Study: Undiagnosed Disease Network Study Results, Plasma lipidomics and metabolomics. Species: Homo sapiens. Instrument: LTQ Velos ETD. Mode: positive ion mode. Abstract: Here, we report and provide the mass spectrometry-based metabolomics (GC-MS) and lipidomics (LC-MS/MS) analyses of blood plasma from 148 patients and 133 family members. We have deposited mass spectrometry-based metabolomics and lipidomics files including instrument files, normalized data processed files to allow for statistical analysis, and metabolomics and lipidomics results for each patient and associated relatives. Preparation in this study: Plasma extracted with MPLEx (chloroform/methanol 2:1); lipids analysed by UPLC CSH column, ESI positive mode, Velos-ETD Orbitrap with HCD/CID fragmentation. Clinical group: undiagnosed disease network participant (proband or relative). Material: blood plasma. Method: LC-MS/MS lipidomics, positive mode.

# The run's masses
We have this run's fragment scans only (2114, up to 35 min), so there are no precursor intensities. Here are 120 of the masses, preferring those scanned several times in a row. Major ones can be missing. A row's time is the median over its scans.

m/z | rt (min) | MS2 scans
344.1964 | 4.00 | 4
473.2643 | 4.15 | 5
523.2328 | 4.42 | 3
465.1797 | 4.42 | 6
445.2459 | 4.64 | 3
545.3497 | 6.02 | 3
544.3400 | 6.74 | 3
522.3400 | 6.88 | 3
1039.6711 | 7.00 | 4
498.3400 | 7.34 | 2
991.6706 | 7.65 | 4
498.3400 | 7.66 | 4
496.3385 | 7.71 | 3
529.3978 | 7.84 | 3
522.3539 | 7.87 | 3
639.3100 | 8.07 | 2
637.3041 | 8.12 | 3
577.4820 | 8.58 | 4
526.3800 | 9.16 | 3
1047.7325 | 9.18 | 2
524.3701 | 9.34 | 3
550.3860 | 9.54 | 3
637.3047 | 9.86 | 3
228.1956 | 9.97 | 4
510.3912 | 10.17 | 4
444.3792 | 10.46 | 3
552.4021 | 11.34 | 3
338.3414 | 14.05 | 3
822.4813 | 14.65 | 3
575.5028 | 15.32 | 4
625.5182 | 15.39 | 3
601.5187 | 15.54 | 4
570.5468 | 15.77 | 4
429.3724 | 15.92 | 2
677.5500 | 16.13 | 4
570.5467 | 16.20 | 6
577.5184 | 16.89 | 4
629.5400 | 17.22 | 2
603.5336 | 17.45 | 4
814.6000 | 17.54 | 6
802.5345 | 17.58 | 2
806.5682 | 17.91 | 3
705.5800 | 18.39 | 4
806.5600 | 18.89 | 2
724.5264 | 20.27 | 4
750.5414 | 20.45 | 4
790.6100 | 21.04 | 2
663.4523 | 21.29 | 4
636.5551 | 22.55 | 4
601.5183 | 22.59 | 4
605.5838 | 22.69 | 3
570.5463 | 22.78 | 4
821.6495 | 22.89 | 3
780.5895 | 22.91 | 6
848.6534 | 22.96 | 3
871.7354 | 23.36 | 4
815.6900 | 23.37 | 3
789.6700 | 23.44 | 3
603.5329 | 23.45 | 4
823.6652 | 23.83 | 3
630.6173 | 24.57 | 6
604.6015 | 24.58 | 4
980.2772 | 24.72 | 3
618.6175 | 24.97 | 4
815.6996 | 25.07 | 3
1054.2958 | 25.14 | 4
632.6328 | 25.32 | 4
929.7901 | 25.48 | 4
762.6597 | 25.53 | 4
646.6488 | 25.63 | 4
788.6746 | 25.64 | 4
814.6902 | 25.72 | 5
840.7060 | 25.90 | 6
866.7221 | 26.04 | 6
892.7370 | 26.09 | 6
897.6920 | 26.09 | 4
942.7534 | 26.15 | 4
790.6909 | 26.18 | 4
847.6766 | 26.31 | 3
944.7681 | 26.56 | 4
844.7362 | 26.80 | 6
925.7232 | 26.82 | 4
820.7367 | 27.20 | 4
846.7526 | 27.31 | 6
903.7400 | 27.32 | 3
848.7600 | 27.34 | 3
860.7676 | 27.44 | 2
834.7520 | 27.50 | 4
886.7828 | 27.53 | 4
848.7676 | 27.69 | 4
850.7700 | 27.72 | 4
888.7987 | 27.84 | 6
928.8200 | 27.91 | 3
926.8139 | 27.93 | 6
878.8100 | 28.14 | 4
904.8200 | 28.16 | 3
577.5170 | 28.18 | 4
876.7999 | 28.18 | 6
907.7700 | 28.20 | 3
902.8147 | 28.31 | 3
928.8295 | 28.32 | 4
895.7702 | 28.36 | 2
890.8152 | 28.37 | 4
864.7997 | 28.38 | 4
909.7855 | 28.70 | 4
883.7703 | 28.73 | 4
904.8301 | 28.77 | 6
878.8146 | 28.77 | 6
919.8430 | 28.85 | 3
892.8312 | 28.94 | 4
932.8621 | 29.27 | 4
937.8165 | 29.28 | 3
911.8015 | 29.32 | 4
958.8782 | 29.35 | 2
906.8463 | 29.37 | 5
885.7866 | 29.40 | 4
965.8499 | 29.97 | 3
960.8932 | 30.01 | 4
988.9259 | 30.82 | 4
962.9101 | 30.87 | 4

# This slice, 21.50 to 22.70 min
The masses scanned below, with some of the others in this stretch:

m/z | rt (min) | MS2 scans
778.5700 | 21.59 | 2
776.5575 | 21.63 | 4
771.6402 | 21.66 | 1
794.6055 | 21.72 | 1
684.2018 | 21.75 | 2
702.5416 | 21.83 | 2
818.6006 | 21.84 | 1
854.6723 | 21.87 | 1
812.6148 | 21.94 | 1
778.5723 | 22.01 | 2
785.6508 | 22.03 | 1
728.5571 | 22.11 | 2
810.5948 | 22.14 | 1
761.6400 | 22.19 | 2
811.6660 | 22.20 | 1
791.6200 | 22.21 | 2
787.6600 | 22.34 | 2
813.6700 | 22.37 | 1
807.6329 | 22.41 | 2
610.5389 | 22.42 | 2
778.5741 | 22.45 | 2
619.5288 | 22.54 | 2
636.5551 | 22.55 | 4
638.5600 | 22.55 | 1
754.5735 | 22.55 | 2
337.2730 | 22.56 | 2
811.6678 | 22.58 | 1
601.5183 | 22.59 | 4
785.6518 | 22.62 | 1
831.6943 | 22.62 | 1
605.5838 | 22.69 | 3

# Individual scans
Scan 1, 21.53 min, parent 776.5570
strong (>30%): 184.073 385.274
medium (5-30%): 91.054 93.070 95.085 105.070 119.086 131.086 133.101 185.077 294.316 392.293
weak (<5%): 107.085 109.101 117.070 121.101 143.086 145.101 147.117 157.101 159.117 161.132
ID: Composition C45H79NO7P+; not identified further. Class: Glycerophospholipids.

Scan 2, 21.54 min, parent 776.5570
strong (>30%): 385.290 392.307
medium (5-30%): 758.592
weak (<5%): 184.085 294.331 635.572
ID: Composition C45H79NO7P+; not identified further. Class: Glycerophospholipids. A better scan would help confirm this.

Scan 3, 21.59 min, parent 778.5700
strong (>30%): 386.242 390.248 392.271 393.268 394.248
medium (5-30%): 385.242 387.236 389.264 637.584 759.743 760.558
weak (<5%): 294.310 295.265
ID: Ion formula probably C45H81NO7P+. A better scan would help confirm this.

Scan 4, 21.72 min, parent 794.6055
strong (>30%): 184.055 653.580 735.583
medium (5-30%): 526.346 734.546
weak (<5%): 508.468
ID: Ion formula probably C46H85NO7P+. A better scan would help confirm this. Much of the strong signal is not assigned to this ion.

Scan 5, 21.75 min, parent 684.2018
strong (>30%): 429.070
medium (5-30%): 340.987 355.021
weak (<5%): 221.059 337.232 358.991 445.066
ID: Likely siloxane background ion. A better scan would help confirm this.

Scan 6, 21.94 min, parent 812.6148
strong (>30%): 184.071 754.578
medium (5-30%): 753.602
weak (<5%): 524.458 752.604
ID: Ion formula probably C46H87NO8P+. A better scan would help confirm this.

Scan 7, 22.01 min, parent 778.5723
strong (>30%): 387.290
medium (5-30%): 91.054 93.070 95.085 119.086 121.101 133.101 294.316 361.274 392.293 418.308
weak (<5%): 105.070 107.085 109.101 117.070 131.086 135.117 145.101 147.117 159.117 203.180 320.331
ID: Composition C45H81NO7P+; not identified further. Class: Glycerophospholipids.

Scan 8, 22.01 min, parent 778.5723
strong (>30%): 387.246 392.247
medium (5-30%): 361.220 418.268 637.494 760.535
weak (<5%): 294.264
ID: Composition C45H81NO7P+; not identified further. Class: Glycerophospholipids. A better scan would help confirm this.

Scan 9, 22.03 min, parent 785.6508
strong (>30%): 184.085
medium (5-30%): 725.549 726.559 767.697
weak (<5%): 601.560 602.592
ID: Likely the lipid SM 40:2;O2 (C45H89N2O6P, [M+H]+).

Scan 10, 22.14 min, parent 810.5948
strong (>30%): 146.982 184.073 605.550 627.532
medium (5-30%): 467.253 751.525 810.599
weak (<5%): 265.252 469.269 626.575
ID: Ion formula probably C44H86NNaO8P+. A better scan would help confirm this.

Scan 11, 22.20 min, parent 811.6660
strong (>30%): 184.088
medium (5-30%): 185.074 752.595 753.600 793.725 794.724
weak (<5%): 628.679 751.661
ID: Ion C47H92N2O6P+, likely [M+H]+ of C47H91N2O6P; structure open. Class: Sphingolipids. A better scan would help confirm this.

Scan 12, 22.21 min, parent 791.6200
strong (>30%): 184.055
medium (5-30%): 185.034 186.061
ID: Ion formula probably C47H84NO8+. What was isolated is the M+1 isotope of that ion.

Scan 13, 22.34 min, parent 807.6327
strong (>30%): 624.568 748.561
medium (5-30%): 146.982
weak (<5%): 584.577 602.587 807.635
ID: A weak lead: SM 40:2;O2, C45H89N2O6P, [M+Na]+.

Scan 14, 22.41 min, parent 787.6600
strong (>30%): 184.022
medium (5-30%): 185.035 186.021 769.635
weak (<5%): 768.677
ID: Ion formula probably C45H90N2O6P+. What was isolated is the M+2 isotope of that ion.

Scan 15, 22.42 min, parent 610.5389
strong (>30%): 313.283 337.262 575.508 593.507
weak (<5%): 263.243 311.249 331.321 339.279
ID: Ion formula probably C37H72NO5+.

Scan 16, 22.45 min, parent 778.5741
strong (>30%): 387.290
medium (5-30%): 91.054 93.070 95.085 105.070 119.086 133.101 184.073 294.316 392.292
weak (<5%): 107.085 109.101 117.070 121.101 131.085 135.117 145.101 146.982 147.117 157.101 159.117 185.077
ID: Composition C45H81NO7P+; not identified further. Class: Glycerophospholipids.

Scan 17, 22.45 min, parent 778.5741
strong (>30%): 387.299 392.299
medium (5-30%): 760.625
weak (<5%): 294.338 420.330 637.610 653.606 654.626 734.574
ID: Composition C45H81NO7P+; not identified further.

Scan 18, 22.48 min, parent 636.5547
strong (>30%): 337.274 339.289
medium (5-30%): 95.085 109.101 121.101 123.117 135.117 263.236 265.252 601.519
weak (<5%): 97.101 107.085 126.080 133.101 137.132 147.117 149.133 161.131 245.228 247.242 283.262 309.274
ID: [M+NH4]+ of DG 18:1_18:2, C39H70O5 (rule-based lipid annotation). Double-bond positions are not determined.

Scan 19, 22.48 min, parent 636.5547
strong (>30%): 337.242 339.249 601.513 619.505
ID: Ion formula probably C39H74NO5+.

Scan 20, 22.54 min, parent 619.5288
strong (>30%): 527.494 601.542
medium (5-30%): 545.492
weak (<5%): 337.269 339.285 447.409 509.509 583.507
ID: Ion formula probably C39H71O5+. A better scan would help confirm this. Much of the strong signal is not assigned to this ion.

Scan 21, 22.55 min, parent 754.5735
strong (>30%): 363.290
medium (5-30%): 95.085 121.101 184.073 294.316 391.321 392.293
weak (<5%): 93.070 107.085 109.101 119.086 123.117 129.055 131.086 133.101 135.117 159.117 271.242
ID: Composition C43H81NO7P+; not identified further. Class: Glycerophospholipids.

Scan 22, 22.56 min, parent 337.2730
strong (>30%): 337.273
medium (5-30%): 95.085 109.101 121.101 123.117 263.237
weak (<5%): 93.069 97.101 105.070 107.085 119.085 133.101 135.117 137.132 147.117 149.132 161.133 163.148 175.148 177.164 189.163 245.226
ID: Composition C21H37O3+; not identified further.

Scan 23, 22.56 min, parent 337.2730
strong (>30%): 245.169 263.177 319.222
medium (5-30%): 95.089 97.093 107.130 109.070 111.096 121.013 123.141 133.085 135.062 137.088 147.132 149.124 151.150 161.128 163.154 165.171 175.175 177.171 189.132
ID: Ion formula probably C21H37O3+. Much of the strong signal is not assigned to this ion.

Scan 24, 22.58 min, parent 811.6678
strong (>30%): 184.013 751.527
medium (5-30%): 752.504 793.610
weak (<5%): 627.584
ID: Likely the lipid SM 42:3;O2 (C47H91N2O6P, [M+H]+). A better scan would help confirm this.

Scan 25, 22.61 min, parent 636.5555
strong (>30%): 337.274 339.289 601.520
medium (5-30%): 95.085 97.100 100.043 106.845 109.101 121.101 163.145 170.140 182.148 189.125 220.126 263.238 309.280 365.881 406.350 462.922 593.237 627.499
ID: Lipid: DG 18:1_18:2 (C39H70O5, [M+NH4]+).

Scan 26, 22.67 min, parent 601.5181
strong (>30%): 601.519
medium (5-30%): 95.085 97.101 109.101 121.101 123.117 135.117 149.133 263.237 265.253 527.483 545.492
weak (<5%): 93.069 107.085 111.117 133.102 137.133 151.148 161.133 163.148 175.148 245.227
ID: Appears at about the same time as scan 18, and together they fit one molecule, C39H70O5, as [M+NH4]+ there and [M+H-H2O]+ here. That would make the ion C39H69O4+.

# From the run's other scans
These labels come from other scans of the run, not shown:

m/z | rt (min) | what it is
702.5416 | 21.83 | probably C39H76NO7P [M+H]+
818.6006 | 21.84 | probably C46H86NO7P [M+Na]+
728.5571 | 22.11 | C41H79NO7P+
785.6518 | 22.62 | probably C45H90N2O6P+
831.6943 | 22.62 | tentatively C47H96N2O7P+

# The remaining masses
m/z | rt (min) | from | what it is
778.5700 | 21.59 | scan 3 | tentatively C45H81NO7P+
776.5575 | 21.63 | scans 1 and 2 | C45H79NO7P+
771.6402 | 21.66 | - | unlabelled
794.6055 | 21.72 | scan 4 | tentatively C46H85NO7P+ (the spectrum may be mixed)
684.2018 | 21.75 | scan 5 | probably a siloxane background ion
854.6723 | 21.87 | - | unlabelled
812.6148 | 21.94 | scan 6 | tentatively C46H87NO8P+
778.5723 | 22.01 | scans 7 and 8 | C45H81NO7P+
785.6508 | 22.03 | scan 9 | likely SM 40:2;O2, C45H89N2O6P [M+H]+
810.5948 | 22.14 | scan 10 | tentatively C44H86NNaO8P+
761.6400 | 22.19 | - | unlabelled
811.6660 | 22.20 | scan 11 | probably C47H91N2O6P [M+H]+
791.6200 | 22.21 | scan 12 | perhaps an isotope peak of C47H84NO8+
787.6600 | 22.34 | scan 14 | perhaps an isotope peak of C45H90N2O6P+
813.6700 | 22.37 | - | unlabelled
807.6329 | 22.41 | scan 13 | tentatively SM 40:2;O2, C45H89N2O6P [M+Na]+
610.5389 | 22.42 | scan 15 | tentatively C37H72NO5+
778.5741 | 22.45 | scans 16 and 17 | C45H81NO7P+
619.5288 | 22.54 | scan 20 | tentatively C39H71O5+ (the spectrum may be mixed)
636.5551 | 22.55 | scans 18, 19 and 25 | DG 18:1_18:2, C39H70O5 [M+NH4]+
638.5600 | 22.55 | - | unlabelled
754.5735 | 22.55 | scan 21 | C43H81NO7P+
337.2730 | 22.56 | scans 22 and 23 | C21H37O3+
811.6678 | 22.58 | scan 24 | likely SM 42:3;O2, C47H91N2O6P [M+H]+
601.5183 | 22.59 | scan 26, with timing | probably [M+H-H2O]+ of the molecule that gives 636.5551 (DG 18:1_18:2)
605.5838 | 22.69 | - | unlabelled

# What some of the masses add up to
- At 22.55 min, 2 masses probably come from one molecule, DG 18:1_18:2 (C39H70O5): 636.5551 [M+NH4]+ and 601.5183 [M+H-H2O]+.